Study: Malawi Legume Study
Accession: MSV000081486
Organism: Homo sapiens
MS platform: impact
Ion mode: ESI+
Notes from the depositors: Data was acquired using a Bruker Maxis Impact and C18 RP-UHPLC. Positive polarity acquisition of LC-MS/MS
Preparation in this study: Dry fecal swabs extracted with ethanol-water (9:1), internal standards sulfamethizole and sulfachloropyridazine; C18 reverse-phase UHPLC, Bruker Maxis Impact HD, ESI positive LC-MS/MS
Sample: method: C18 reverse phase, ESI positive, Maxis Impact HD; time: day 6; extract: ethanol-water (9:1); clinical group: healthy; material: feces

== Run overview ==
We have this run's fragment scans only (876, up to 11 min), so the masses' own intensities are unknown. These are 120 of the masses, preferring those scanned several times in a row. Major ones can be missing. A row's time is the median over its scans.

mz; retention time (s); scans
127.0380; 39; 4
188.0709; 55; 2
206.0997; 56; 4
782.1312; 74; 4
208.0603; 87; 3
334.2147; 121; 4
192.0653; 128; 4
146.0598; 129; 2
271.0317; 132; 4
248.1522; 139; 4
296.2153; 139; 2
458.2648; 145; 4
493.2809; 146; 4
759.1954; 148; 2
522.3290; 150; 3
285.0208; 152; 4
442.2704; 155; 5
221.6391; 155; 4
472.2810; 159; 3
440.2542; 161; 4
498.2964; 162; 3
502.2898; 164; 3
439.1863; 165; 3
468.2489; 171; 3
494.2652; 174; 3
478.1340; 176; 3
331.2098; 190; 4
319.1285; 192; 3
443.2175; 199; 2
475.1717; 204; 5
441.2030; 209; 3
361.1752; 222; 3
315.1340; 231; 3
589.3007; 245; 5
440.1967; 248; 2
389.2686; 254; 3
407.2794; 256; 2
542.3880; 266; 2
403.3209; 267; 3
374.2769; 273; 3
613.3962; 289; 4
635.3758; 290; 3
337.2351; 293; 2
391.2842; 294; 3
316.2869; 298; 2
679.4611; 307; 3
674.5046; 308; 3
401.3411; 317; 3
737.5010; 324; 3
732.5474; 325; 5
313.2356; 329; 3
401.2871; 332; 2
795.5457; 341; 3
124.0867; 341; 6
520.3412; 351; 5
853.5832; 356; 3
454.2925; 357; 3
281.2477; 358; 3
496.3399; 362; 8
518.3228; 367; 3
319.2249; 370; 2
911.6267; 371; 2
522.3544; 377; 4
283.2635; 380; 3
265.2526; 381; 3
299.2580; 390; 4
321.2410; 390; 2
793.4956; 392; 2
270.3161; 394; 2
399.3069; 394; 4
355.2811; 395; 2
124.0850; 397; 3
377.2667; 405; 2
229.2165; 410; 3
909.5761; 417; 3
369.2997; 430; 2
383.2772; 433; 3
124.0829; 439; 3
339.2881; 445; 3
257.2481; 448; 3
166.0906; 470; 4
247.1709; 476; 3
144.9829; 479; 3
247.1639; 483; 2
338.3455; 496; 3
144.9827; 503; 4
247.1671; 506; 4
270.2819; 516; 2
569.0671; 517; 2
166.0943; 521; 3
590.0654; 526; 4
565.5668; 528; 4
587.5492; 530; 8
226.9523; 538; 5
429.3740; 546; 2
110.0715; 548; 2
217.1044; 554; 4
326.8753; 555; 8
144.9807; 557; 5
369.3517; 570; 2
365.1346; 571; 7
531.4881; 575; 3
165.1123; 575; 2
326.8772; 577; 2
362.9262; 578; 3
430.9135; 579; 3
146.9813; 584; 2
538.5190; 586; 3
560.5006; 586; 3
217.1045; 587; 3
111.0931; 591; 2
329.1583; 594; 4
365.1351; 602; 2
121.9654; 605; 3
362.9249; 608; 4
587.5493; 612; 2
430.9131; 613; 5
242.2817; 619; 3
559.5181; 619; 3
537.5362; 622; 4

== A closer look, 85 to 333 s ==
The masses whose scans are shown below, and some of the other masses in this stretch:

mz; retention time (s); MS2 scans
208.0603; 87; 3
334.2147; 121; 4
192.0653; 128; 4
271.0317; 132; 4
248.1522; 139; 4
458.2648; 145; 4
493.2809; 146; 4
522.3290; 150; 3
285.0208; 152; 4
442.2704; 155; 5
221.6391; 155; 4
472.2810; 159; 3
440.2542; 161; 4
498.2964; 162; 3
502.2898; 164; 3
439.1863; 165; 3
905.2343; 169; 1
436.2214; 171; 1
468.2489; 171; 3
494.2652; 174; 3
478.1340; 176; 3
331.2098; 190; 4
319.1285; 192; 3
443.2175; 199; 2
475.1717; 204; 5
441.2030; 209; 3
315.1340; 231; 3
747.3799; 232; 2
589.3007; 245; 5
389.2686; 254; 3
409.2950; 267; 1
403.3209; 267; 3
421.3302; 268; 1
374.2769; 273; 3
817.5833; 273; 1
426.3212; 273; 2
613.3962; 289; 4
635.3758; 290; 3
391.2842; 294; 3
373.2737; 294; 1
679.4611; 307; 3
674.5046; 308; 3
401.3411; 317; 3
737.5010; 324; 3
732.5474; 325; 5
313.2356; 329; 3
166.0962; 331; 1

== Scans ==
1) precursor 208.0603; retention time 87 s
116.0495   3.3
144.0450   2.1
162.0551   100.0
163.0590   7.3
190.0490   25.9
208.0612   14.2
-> Likely formula C10H9NO4 ([M+H]+, ion C10H10NO4+).
Peak formulas, by exact mass: 162.0551 C9H8NO2+ loss of CH2O2; 190.0490 C10H8NO3+ loss of H2O; 208.0612 C10H10NO4+ (precursor)
Ranked candidates for C10H9NO4 [M+H]+: 2-(6-hydroxy-2-oxo-1,3-dihydroindol-3-yl)acetic acid, O=C(O)CC1C(=O)Nc2cc(O)ccc21: 8%; 2-(7-hydroxy-2-oxo-1,3-dihydroindol-3-yl)acetic acid, O=C(O)CC1C(=O)Nc2c(O)cccc21: 7%; 2-(5-hydroxy-2-oxo-1,3-dihydroindol-3-yl)acetic acid, O=C(O)CC1C(=O)Nc2ccc(O)cc21 (in silico): 5%; other: 80%

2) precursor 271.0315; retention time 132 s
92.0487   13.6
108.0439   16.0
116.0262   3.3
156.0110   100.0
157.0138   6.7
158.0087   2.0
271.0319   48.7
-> C9H10N4O2S2, seen as [M+H]+. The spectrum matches sulfamethizole, Cc1nnc(NS(=O)(=O)c2ccc(N)cc2)s1 (MSI level 2).
Peak formulas, by exact mass: 92.0487 C6H6N+; 108.0439 C6H6NO+; 156.0110 C6H6NO2S+; 158.0087 C6H8NS2+; 271.0319 C9H11N4O2S2+ (precursor)

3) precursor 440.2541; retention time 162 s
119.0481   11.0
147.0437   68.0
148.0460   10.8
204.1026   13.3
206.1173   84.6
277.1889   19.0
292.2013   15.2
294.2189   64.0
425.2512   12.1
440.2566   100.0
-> Likely formula C25H33N3O4 ([M+H]+, ion C25H34N3O4+). Class: Cinnamic acids and derivatives.
Peak formulas, by exact mass: 147.0437 C9H7O2+; 204.1026 C12H14NO2+; 206.1173 C12H16NO2+; 292.2013 C16H26N3O2+; 294.2189 C16H28N3O2+; 440.2566 C25H34N3O4+ (precursor)
Ranked candidates for C25H33N3O4 [M+H]+: NCCCCN(CCCNC(=O)CCc1ccc(O)cc1)C(=O)C=Cc1ccc(O)cc1 (in silico): 13%; O=C(C=Cc1ccc(O)cc1)NCCCCNCCCNC(=O)CCc1ccc(O)cc1 (in silico): 9%; other: 78%

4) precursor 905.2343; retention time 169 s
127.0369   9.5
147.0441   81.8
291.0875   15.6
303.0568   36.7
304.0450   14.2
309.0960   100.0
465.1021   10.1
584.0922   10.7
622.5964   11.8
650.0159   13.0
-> Likely formula C41H44O23 ([M+H]+, ion C41H45O23+).
Peak formulas, by exact mass: 147.0441 C9H7O2+; 291.0875 C15H15O6+; 303.0568 C8H15O12+; 309.0960 C15H17O7+; 465.1021 C21H21O12+
Ranked candidates for C41H44O23 [M+H]+: O=C(C=Cc1ccc(O)cc1)OC1C(OC2C(Oc3c(-c4ccc(O)c(O)c4)oc4cc(OC5OC(CO)C(O)C(O)C5O)cc(O)c4c3=O)OCC(O)C2O)OC(CO)C(O)C1O (in silico): 9%; O=C(C=Cc1ccc(O)cc1)OC1C(OCC2OC(Oc3c(-c4ccc(O)c(O)c4)oc4cc(O)cc(O)c4c3=O)C(OC3OCC(O)C(O)C3O)C(O)C2O)OC(CO)C(O)C1O (in silico): 3%; other: 88%

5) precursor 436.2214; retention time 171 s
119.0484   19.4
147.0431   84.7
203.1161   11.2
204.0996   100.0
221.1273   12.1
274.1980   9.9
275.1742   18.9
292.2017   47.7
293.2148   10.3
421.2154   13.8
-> Ion formula C25H30N3O4+; adduct and structure open.
Peak formulas, by exact mass: 119.0484 C8H7O+; 204.0996 C7H14N3O4+; 221.1273 C12H17N2O2+; 275.1742 C16H23N2O2+

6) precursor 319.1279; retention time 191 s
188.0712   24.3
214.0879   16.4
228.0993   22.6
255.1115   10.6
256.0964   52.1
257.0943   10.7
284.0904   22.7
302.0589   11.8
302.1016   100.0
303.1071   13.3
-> Ion formula C16H19N2O5+; adduct and structure open.
Peak formulas, by exact mass: 188.0712 C11H10NO2+; 214.0879 C13H12NO2+; 255.1115 C15H15N2O2+ loss of CH2O2 + H2O; 256.0964 C15H14NO3+ loss of CH5NO2; 284.0904 C16H14NO4+ loss of H2O + NH3; 302.1016 C16H16NO5+ loss of NH3

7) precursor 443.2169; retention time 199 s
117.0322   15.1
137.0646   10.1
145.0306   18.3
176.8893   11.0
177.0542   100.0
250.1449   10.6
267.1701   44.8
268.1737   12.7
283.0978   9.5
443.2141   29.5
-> Ion formula C24H31N2O6+; adduct and structure open.
Peak formulas, by exact mass: 177.0542 C10H9O3+; 250.1449 C14H20NO3+; 267.1701 C14H23N2O3+; 283.0978 C17H15O4+; 443.2141 C24H31N2O6+ (precursor)

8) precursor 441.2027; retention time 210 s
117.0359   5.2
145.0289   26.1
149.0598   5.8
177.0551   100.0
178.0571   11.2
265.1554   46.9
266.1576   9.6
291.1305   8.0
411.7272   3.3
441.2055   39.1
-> Level 3: C24H28N2O6 | [M+H]+ | Diferuloyl putrescine or isomer | COc1cc(C=CC(=O)NCCCCNC(=O)C=Cc2ccc(O)c(OC)c2)ccc1O.
Peak formulas, by exact mass: 145.0289 C9H5O2+; 149.0598 C9H9O2+; 177.0551 C10H9O3+; 265.1554 C14H21N2O3+; 441.2055 C24H29N2O6+ (precursor)

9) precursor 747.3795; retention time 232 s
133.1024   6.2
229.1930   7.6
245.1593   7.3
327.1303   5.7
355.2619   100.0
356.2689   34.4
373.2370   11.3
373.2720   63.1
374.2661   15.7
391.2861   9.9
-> Likely formula C36H58O16 ([M+H]+, ion C36H59O16+).
Peak formulas, by exact mass: 133.1024 C10H13+; 327.1303 C12H23O10+; 355.2619 C24H35O2+; 373.2370 C23H33O4+; 373.2720 C24H37O3+; 391.2861 C24H39O4+

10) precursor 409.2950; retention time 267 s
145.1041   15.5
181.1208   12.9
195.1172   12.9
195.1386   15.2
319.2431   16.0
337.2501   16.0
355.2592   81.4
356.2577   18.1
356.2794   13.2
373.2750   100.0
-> Ion formula C24H41O5+; adduct and structure open.
Peak formulas, by exact mass: 195.1172 C15H15+; 195.1386 C12H19O2+; 319.2431 C24H31+; 337.2501 C24H33O+; 373.2750 C24H37O3+ loss of 2 H2O

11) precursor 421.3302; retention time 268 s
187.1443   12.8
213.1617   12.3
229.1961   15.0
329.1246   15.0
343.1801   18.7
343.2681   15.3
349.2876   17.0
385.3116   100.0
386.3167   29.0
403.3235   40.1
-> Ion formula C26H45O4+; adduct and structure open.
Peak formulas, by exact mass: 229.1961 C17H25+; 349.2876 C26H37+; 385.3116 C26H41O2+ loss of 2 H2O; 403.3235 C26H43O3+ loss of H2O
Ranked candidates for C26H44O4 [M+H]+: Obeticholic acid, CCC1C(O)C2C3CCC(C(C)CCC(=O)O)C3(C)CCC2C2(C)CCC(O)CC12: 26%; CCC1(O)CC2CC(O)CCC2(C)C2CCC3(C)C(C(C)CCC(=O)O)CCC3C21: 9%; COC(=O)CCC(C)C1CCC2C3C(CCC12C)C1(C)CCC(O)CC1CC3(C)O: 8%; CCOC(=O)CCC(C)C1CCC2C3CCC4CC(O)CCC4(C)C3CC(O)C12C: 7%; other: 50%

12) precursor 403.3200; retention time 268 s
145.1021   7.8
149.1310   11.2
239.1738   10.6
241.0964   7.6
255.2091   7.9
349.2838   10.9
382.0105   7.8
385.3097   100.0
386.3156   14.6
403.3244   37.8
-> Ion formula C26H43O3+; adduct and structure open.
Peak formulas, by exact mass: 145.1021 C11H13+; 255.2091 C19H27+; 385.3097 C26H41O2+ loss of H2O; 403.3244 C26H43O3+ (precursor)

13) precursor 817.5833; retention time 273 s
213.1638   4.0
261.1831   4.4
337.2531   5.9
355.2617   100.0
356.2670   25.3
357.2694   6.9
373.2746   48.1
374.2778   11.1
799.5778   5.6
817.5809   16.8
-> Ion formula C48H81O10+; adduct and structure open. Class: Steroids and steroid derivatives.
Peak formulas, by exact mass: 261.1831 C17H25O2+; 337.2531 C24H33O+; 355.2617 C24H35O2+; 373.2746 C24H37O3+; 799.5778 C48H79O9+ loss of H2O; 817.5809 C48H81O10+ (precursor)

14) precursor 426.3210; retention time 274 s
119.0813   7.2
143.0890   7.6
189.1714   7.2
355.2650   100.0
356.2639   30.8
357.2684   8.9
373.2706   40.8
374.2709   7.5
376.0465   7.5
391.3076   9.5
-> [M+NH4]+ of C24H40O5; a weak lead is cholic acid, CC(CCC(=O)O)C1CCC2C3C(O)CC4CC(O)CCC4(C)C3CC(O)C12C or something close to it.
Peak formulas, by exact mass: 355.2650 C24H35O2+; 374.2709 C23H36NO3+
Ranked candidates for C24H40O5 [M+NH4]+: cholic acid, CC(CCC(=O)O)C1CCC2C3C(O)CC4CC(O)CCC4(C)C3CC(O)C12C: 10%; 1,3,12-Trihydroxycholan-24-oic acid, CC(CCC(=O)O)C1CCC2C3CCC4CC(O)CC(O)C4(C)C3CC(O)C12C: 6%; 1beta,3alpha,7alpha-Trihydroxy-5beta-cholan-24-oic Acid, CC(CCC(=O)O)C1CCC2C3C(O)CC4CC(O)CC(O)C4(C)C3CCC12C: 5%; avicholic acid, CC(CCC(=O)O)C1C(O)CC2C3C(O)CC4CC(O)CCC4(C)C3CCC21C: 4%; other: 75%

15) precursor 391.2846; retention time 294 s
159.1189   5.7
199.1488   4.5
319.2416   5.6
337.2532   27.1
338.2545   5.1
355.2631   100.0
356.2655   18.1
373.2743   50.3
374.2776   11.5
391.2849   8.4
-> Likely cholic acid, CC(CCC(=O)O)C1CCC2C3C(O)CC4CC(O)CCC4(C)C3CC(O)C12C or a close isomer (C24H40O5, [M+H-H2O]+).
Peak formulas, by exact mass: 199.1488 C15H19+; 319.2416 C24H31+; 337.2532 C24H33O+ loss of 3 H2O; 355.2631 C24H35O2+ loss of 2 H2O; 373.2743 C24H37O3+ loss of H2O; 391.2849 C24H39O4+ (precursor)
Ranked candidates: cholic acid, CC(CCC(=O)O)C1CCC2C3C(O)CC4CC(O)CCC4(C)C3CC(O)C12C as [M+H-H2O]+: 36%; CC(CCC(=O)O)C1CCC2C3CCC4CC(O)CCC4(C)C34OC4CC12C as [M+H]+: 4%; 3beta-Hydroxy-11-oxo-5beta-cholan-24-oic Acid, CC(CCC(=O)O)C1CCC2C3CCC4CC(O)CCC4(C)C3C(=O)CC12C as [M+H]+: 4%; CC(CCC(=O)O)C1CCC2C3C(O)CC4CC(O)CCC4(C)C3C(O)CC12C as [M+H-H2O]+: 4%; 3alpha,12alpha,15alpha-Trihydroxy-5beta-cholan-24-oic Acid, CC(CCC(=O)O)C1CC(O)C2C3CCC4CC(O)CCC4(C)C3CC(O)C12C as [M+H-H2O]+: 4%; other: 48%

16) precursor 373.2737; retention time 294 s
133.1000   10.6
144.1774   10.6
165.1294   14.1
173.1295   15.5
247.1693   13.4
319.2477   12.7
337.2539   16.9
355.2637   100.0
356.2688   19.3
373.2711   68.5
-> Appears at about the same time as scan 15, and the two masses fit one molecule, C24H40O5, as [M+H-H2O]+ there and [M+H-2H2O]+ here. The ion is then C24H37O3+.
Peak formulas, by exact mass: 133.1000 C10H13+; 247.1693 C16H23O2+; 337.2539 C24H33O+ loss of 2 H2O; 355.2637 C24H35O2+ loss of H2O; 373.2711 C24H37O3+ (precursor)

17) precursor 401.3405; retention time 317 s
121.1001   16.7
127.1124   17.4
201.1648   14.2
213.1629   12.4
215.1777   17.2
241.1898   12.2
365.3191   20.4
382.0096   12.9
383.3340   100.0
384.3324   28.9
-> Ion formula C27H45O2+; adduct and structure open.
Peak formulas, by exact mass: 121.1001 C9H13+; 127.1124 C8H15O+; 201.1648 C15H21+; 213.1629 C16H21+; 365.3191 C27H41+ loss of 2 H2O; 383.3340 C27H43O+ loss of H2O

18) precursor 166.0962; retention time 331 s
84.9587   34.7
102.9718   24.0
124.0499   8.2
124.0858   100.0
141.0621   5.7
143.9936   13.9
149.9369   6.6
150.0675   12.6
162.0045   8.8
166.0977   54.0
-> Likely formula C8H11N3O ([M+H]+, ion C8H12N3O+).
Peak formulas, by exact mass: 124.0499 C5H6N3O+ loss of C3H6; 124.0858 C6H10N3+ loss of C2H2O; 150.0675 C7H8N3O+ loss of CH4; 166.0977 C8H12N3O+ (precursor)

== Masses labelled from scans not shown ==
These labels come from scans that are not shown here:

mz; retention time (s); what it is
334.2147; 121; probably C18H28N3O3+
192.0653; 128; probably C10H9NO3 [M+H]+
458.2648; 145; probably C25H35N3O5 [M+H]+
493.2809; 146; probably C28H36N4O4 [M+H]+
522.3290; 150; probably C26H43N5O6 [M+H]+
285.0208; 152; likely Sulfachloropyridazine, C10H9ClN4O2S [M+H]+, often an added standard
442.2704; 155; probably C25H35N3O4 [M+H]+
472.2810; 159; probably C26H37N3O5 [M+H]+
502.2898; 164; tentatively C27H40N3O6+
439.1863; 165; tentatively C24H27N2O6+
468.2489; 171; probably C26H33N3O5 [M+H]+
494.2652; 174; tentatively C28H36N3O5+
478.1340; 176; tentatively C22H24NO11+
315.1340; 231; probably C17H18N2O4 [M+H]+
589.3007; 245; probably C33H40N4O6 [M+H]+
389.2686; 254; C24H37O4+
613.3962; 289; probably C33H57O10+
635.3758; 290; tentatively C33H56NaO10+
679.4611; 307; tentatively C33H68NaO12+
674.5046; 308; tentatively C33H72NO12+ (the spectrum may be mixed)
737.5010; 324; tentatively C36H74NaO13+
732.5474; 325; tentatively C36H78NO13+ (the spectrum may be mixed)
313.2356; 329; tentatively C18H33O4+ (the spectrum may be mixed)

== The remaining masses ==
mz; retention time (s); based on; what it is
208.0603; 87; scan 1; probably C10H9NO4 [M+H]+
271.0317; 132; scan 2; putatively sulfamethizole, C9H10N4O2S2 [M+H]+, often an added standard
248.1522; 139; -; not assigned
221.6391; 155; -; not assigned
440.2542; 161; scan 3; probably C25H33N3O4 [M+H]+
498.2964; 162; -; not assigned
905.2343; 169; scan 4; probably C41H44O23 [M+H]+
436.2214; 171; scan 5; C25H30N3O4+
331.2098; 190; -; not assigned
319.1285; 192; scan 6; C16H19N2O5+
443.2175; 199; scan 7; C24H31N2O6+
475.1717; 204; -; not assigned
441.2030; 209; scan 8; tentatively Diferuloyl putrescine or an isomer, C24H28N2O6 [M+H]+
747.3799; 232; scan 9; probably C36H58O16 [M+H]+
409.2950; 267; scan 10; C24H41O5+
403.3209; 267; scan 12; C26H43O3+
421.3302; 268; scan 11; C26H45O4+
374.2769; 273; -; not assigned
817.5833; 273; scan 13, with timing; probably [2M+H]+ of the molecule that gives 426.3212 (tentatively cholic acid or an isomer)
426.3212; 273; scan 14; tentatively cholic acid or an isomer, C24H40O5 [M+NH4]+
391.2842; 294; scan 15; likely cholic acid or an isomer, C24H40O5 [M+H-H2O]+
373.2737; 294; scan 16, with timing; probably [M+H-2H2O]+ of the molecule that gives 391.2842 (likely cholic acid or an isomer)
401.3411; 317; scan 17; C27H45O2+
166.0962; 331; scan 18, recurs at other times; probably C8H11N3O [M+H]+ (perhaps background, or a peak's tail)

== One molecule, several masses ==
- At 273 s, 2 masses probably come from one molecule, tentatively cholic acid or an isomer (C24H40O5): 426.3212 [M+NH4]+ and 817.5833 [2M+H]+.
- At 294 s, 2 masses probably come from one molecule, likely cholic acid or an isomer (C24H40O5): 391.2842 [M+H-H2O]+ and 373.2737 [M+H-2H2O]+.